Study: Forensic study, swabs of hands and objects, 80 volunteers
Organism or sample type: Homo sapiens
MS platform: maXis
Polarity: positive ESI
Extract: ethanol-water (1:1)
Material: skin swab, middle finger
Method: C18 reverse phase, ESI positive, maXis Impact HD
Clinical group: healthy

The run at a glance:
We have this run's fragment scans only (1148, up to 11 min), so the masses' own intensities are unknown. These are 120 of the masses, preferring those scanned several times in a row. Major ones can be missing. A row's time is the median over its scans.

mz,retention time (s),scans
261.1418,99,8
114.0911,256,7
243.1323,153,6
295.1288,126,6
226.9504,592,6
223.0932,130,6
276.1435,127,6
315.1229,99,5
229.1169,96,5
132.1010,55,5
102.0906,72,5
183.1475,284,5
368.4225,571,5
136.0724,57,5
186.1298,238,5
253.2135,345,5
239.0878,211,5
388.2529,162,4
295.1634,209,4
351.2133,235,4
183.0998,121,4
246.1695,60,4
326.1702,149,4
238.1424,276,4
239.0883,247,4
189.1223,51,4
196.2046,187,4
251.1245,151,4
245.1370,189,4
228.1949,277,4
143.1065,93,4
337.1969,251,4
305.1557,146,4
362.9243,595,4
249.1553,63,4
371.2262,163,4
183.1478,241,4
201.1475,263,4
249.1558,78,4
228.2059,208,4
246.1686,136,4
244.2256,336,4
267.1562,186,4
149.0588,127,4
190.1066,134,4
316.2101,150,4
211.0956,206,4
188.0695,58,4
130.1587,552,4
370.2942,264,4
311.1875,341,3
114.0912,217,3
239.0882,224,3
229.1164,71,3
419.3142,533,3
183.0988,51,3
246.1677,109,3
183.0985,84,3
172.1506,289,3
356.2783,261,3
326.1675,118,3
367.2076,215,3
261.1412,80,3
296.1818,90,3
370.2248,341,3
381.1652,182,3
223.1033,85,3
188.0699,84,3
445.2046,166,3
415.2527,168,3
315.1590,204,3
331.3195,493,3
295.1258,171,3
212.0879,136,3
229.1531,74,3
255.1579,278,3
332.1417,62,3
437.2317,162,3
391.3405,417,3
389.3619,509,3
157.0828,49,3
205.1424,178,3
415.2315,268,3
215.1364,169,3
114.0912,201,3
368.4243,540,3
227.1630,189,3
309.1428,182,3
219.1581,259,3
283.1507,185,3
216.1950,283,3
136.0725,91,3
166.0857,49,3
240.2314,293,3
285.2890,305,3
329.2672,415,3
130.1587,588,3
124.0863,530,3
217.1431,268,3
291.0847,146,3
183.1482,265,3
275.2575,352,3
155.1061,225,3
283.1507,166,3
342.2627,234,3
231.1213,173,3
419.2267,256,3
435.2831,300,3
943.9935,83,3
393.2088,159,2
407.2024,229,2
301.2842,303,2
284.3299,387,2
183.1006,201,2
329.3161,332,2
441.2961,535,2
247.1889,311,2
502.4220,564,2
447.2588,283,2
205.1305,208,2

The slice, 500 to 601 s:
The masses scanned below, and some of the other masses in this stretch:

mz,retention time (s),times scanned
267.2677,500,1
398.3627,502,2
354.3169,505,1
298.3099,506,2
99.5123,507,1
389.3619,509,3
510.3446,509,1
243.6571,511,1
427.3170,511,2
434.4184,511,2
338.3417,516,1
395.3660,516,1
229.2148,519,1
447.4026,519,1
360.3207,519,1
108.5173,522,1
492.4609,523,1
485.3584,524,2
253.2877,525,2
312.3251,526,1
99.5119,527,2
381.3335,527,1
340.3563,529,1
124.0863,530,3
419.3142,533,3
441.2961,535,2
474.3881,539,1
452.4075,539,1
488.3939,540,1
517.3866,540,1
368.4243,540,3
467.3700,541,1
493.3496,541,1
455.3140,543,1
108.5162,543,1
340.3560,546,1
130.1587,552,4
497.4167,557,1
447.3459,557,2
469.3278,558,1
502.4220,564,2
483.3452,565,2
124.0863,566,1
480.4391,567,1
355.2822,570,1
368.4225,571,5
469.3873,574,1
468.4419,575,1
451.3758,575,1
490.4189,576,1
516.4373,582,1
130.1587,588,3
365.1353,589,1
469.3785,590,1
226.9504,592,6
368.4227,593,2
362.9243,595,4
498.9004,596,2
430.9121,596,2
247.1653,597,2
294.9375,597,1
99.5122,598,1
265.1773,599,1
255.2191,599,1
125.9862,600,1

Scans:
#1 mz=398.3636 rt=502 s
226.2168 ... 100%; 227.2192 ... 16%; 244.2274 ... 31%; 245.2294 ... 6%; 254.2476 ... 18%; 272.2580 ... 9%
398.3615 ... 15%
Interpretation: Ion formula probably C24H48NO3+.
Peak assignments: 398.3615 C24H48NO3+ (precursor) | 272.2580 C16H34NO2+ | 254.2476 C16H32NO+ | 244.2274 C14H30NO2+ | 226.2168 C14H28NO+

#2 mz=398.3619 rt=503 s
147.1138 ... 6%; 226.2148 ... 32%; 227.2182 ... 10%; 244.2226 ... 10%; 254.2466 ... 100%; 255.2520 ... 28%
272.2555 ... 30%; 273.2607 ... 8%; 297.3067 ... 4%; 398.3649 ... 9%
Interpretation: Ion formula probably C24H48NO3+. This scan alone may not settle the call.
Peak assignments: 398.3649 C24H48NO3+ (precursor) | 254.2466 C16H32NO+ | 226.2148 C14H28NO+

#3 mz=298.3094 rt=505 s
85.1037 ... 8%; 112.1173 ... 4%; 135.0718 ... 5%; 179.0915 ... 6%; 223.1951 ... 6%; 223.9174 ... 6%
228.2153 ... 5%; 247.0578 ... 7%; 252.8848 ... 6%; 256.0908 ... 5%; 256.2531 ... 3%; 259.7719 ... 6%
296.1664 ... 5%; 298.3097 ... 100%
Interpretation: Ion formula probably C19H40NO+.

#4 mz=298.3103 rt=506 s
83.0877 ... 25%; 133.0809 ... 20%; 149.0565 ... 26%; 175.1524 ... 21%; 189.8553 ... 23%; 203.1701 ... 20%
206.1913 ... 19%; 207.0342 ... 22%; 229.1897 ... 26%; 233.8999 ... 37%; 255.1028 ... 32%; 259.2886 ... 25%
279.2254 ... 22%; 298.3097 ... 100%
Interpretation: Ion formula probably C19H40NO+. Some main peaks are unassigned, so the spectrum may be mixed.

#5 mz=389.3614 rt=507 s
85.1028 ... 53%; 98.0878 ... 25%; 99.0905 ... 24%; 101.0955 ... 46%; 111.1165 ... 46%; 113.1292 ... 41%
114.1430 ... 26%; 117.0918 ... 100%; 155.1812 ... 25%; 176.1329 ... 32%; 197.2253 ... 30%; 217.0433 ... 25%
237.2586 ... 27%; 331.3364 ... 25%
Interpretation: Ion formula probably C23H49O4+. Some main peaks are unassigned, so the spectrum may be mixed.

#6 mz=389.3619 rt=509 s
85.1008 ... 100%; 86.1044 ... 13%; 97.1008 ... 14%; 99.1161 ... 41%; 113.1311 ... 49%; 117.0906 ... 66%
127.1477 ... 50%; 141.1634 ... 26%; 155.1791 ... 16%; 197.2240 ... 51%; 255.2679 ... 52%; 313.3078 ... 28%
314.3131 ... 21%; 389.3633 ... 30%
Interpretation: Ion formula probably C23H49O4+.
Ranked candidates for C23H48O4 [M+H]+: CCCCCCCCCCCCCCOCC(C)OCC(C)OCC(C)O (11%) | 2-[2-(2-tetradecoxypropoxy)propoxy]propan-1-ol, CCCCCCCCCCCCCCOC(C)COC(C)COC(C)CO (3%) | not listed (86%)
Peak assignments: 389.3633 C23H49O4+ (precursor) | 313.3078 C20H41O2+ | 255.2679 C17H35O+ | 155.1791 C11H23+ | 141.1634 C10H21+ | 127.1477 C9H19+ | 117.0906 C6H13O2+ | 113.1311 C8H17+ | 99.1161 C7H15+ | 97.1008 C7H13+ | 85.1008 C6H13+

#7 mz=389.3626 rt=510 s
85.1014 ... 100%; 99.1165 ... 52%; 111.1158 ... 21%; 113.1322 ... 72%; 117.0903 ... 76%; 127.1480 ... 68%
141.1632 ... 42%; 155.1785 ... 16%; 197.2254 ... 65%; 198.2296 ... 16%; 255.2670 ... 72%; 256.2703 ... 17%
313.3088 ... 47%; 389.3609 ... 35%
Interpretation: Ion formula probably C23H49O4+.
Peak assignments: 389.3609 C23H49O4+ (precursor) | 313.3088 C20H41O2+ | 255.2670 C17H35O+ | 197.2254 C14H29+ | 155.1785 C11H23+ | 141.1632 C10H21+ | 127.1480 C9H19+ | 117.0903 C6H13O2+ | 113.1322 C8H17+ | 111.1158 C8H15+ | 99.1165 C7H15+ | 85.1014 C6H13+

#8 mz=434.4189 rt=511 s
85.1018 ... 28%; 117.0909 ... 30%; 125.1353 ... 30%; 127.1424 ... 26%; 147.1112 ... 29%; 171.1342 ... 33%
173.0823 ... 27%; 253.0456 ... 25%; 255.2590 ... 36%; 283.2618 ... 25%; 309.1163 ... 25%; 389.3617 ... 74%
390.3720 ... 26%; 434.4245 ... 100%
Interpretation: Losses from the precursor: C2H7N to 389.3617. Fragments with one fitting formula: 85.1018 C6H13+. Formula: undetermined. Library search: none.

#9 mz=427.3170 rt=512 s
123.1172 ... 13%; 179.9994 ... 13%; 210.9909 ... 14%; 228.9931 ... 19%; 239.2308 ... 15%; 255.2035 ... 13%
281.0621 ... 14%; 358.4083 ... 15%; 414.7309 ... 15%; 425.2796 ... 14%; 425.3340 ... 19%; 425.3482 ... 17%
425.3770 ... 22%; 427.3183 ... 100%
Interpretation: Ion formula probably C28H43O3+. The call may need more than this one scan. Some main peaks are unassigned, so the spectrum may be mixed.

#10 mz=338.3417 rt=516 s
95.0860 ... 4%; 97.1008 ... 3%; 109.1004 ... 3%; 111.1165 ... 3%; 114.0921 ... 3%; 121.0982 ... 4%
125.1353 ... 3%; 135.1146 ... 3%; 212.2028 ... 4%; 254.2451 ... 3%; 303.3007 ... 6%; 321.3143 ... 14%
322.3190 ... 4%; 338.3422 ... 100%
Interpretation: Lipid FA 22:1 amide (C22H43NO, [M+H]+); chains and positions are not fixed.
Peak assignments: 338.3422 C22H44NO+ (precursor) | 321.3143 C22H41O+ | 114.0921 C6H12NO+ | 111.1165 C8H15+ | 109.1004 C8H13+ | 97.1008 C7H13+ | 95.0860 C7H11+

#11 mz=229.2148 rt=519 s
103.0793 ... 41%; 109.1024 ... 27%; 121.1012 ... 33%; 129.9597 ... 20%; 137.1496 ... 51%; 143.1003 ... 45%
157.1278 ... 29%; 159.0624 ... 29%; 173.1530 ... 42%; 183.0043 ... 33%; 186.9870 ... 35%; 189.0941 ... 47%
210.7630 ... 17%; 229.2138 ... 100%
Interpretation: Losses from the precursor: C4H8 to 173.1530. Formula: undetermined. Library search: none.

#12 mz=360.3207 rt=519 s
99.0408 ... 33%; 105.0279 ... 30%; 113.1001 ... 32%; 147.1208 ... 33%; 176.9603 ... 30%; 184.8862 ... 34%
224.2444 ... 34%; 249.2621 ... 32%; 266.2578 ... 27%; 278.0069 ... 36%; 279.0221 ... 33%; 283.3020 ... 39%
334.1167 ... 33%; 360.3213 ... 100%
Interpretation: Ion formula probably C22H43NNaO+. Another ion of the same compound would help confirm this. Some main peaks are unassigned, so the spectrum may be mixed.

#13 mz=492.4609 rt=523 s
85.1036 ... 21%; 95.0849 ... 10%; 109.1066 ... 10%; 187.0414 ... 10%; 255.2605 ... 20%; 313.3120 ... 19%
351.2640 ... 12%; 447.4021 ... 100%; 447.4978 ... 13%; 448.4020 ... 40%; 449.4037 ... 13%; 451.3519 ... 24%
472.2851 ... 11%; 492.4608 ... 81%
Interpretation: Losses from the precursor: C2H7N to 447.4021. Fragments with one fitting formula: 95.0849 C7H11+. Formula: undetermined. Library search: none.

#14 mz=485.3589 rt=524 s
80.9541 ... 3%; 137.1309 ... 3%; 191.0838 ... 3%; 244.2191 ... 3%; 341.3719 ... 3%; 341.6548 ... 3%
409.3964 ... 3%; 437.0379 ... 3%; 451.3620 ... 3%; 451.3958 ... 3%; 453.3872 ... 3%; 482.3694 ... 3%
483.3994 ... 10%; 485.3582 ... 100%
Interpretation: Ion formula probably C26H54KO5+. Another ion of the same compound would help confirm this.

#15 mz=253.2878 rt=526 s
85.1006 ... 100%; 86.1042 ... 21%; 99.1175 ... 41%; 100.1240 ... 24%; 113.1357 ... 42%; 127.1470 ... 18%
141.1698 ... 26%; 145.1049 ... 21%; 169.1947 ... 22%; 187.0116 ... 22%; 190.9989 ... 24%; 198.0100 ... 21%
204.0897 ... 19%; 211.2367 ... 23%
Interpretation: The ion is C18H37+. Some main peaks are unassigned, so the spectrum may be mixed.

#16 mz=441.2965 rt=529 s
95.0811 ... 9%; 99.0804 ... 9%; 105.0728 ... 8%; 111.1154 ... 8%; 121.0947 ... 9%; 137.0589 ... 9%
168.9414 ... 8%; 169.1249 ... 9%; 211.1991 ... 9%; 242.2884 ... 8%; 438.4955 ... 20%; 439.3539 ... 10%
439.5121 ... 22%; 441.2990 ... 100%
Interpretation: Ion formula probably C26H42NaO4+. Another ion of the same compound would help confirm this.

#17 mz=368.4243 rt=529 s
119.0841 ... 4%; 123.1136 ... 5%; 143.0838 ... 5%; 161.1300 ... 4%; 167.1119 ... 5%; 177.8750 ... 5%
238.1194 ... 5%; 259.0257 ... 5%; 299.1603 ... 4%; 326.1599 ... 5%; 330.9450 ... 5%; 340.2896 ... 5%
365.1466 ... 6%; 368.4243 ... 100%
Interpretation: Ion formula probably C25H54N+.

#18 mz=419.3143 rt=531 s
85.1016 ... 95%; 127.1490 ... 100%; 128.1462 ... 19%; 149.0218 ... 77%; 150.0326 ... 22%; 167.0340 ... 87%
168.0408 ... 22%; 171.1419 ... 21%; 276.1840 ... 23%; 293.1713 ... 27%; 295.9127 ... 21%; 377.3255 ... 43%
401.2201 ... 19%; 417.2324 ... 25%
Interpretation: Likely formula C26H42O4 ([M+H]+, ion C26H43O4+).

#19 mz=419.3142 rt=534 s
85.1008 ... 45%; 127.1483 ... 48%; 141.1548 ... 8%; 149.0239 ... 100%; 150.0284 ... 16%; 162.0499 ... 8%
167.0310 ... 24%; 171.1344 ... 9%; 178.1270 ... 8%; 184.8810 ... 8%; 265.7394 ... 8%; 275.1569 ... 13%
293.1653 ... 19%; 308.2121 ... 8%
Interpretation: Likely formula C26H42O4 ([M+H]+, ion C26H43O4+).
Ranked candidates for C26H42O4 [M+H]+: Diisononyl phthalate, CC(C)CCCCCCOC(=O)c1ccccc1C(=O)OCCCCCCC(C)C (24%) | Octyl decyl phthalate, CCCCCCCCCCOC(=O)c1ccccc1C(=O)OCCCCCCCC (6%) | bis(4,5-dimethylheptyl) benzene-1,2-dicarboxylate, CCC(C)C(C)CCCOC(=O)c1ccccc1C(=O)OCCCC(C)C(C)CC (5%) | Bis(3,5,5-trimethylhexyl) phthalate, CC(CCOC(=O)c1ccccc1C(=O)OCCC(C)CC(C)(C)C)CC(C)(C)C (5%) | Dinonyl phthalate, CCCCCCCCCOC(=O)c1ccccc1C(=O)OCCCCCCCCC (4%) | not listed (56%)
Peak assignments: 149.0239 C8H5O3+ | 127.1483 C9H19+ | 85.1008 C6H13+

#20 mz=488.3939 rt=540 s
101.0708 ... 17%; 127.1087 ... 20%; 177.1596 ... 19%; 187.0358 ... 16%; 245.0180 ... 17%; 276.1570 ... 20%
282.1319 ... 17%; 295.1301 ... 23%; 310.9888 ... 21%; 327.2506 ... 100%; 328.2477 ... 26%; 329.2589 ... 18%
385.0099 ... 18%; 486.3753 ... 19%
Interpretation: Ion formula probably C27H54NO6+. Some main peaks are unassigned, so the spectrum may be mixed.

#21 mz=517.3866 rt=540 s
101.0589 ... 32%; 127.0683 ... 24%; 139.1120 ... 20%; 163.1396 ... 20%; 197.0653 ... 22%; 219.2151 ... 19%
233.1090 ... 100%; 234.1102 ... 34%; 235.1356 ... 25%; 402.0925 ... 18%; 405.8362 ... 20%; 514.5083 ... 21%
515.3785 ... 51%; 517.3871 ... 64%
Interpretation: Fragments with one fitting formula: 139.1120 C9H15O+. Formula: undetermined. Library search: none.

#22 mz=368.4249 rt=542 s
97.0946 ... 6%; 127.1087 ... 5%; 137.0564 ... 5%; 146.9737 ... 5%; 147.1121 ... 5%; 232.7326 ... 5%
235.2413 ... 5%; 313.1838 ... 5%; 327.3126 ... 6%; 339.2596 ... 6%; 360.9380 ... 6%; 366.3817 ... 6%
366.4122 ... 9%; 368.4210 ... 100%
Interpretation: Ion formula probably C25H54N+.

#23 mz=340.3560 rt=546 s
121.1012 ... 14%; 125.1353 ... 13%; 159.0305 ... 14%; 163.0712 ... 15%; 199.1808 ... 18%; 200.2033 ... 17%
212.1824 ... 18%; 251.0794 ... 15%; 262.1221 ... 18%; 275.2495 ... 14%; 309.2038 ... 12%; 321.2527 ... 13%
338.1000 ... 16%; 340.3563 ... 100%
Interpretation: Ion formula probably C22H46NO+. This scan alone may not settle the call. Some main peaks are unassigned, so the spectrum may be mixed.

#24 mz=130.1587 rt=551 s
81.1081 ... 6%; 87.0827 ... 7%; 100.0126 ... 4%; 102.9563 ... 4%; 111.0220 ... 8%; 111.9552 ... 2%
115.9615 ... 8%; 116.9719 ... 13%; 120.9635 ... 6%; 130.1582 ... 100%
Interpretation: Ion formula probably C8H20N+.

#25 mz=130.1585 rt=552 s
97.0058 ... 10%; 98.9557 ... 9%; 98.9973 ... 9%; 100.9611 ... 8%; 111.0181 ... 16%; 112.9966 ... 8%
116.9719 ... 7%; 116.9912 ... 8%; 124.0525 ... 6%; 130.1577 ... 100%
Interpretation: Ion formula probably C8H20N+.

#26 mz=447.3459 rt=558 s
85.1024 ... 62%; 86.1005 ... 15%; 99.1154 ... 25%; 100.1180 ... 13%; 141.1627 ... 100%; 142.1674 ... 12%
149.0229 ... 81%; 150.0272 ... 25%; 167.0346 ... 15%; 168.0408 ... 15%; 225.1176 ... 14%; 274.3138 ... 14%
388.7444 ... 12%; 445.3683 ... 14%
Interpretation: Likely formula C28H46O4 ([M+H]+, ion C28H47O4+).

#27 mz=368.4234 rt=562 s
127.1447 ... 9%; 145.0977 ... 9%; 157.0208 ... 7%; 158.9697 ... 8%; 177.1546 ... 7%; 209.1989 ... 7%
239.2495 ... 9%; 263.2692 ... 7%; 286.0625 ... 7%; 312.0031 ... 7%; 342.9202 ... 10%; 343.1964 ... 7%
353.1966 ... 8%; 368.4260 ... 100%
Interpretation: Ion formula probably C25H54N+.

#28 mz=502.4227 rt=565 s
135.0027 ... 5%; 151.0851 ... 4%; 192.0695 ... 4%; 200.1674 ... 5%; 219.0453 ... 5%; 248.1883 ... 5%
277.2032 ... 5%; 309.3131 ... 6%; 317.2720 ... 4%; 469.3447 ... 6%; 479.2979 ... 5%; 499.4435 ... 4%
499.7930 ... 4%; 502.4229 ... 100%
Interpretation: Ion formula probably C30H57NNaO3+. Another ion of the same compound would help confirm this.

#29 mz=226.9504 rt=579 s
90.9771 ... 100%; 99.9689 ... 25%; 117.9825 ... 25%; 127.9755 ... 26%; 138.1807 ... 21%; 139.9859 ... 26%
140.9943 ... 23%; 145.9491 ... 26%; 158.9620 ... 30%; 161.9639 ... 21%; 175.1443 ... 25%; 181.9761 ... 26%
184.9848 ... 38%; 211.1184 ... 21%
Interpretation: Likely salt cluster ion. This scan alone may not settle the call.

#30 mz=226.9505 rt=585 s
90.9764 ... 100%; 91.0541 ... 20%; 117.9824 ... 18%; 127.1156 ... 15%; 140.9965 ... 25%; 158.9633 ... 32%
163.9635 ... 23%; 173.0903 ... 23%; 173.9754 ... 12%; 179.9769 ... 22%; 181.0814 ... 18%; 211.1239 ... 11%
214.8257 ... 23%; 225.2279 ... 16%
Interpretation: Likely salt cluster ion. This scan alone may not settle the call.

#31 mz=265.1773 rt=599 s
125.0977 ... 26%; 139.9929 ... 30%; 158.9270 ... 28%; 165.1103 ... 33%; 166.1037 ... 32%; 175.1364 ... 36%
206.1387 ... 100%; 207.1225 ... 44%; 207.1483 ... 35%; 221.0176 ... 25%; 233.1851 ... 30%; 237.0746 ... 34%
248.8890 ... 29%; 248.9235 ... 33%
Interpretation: Ion formula probably C16H25O3+. The call may need more than this one scan. Some main peaks are unassigned, so the spectrum may be mixed.

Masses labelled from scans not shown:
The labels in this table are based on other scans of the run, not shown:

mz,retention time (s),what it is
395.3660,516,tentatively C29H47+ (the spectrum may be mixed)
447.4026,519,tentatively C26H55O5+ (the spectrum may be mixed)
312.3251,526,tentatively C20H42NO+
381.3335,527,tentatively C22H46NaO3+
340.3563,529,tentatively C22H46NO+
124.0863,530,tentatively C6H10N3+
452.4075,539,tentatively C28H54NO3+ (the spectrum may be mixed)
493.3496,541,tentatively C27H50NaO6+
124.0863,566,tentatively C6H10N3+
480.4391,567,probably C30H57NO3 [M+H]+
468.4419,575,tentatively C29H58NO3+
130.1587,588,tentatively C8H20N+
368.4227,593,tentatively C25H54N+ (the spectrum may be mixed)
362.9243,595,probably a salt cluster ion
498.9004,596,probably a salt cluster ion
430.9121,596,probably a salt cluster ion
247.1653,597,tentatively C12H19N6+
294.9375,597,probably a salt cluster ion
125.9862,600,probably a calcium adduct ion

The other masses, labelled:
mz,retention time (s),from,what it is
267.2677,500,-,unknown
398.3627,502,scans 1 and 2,tentatively C24H48NO3+
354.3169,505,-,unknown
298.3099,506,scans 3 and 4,tentatively C19H40NO+
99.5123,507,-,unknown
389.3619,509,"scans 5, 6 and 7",tentatively C23H49O4+ (the spectrum may be mixed)
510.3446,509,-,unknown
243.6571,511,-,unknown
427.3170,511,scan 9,tentatively C28H43O3+ (the spectrum may be mixed)
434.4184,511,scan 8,unknown
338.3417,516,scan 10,"FA 22:1 amide, C22H43NO [M+H]+, usually a lab contaminant"
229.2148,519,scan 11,unknown
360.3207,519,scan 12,tentatively C22H43NNaO+ (the spectrum may be mixed)
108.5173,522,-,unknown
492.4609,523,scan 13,unknown
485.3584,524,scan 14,tentatively C26H54KO5+
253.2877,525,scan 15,probably C18H37+ (the spectrum may be mixed)
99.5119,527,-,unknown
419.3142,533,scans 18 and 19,probably C26H42O4 [M+H]+
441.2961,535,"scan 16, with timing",probably [M+Na]+ of the molecule that gives 419.3142 (C26H42O4)
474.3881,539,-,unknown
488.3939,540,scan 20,tentatively C27H54NO6+ (the spectrum may be mixed)
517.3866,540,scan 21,unknown
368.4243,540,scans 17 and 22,tentatively C25H54N+
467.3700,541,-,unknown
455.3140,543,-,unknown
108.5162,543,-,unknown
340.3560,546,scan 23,tentatively C22H46NO+ (the spectrum may be mixed)
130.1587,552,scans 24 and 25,tentatively C8H20N+
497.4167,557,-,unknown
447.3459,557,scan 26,probably C28H46O4 [M+H]+
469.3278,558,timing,probably [M+Na]+ of the molecule that gives 447.3459 (C28H46O4)
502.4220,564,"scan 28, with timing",probably [M+Na]+ of the molecule that gives 480.4391 (C30H57NO3)
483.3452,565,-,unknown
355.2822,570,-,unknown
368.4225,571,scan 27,tentatively C25H54N+
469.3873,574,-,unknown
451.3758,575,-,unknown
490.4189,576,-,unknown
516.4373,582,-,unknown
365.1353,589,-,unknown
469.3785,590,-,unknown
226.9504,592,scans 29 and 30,probably a salt cluster ion
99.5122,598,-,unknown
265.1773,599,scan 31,tentatively C16H25O3+ (the spectrum may be mixed)
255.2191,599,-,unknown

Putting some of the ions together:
- At 533 s, 2 masses probably come from one molecule, C26H42O4: 419.3142 [M+H]+ and 441.2961 [M+Na]+.
- At 557 s, 2 masses probably come from one molecule, C28H46O4: 447.3459 [M+H]+ and 469.3278 [M+Na]+.
- At 567 s, 2 masses probably come from one molecule, C30H57NO3: 480.4391 [M+H]+ and 502.4220 [M+Na]+.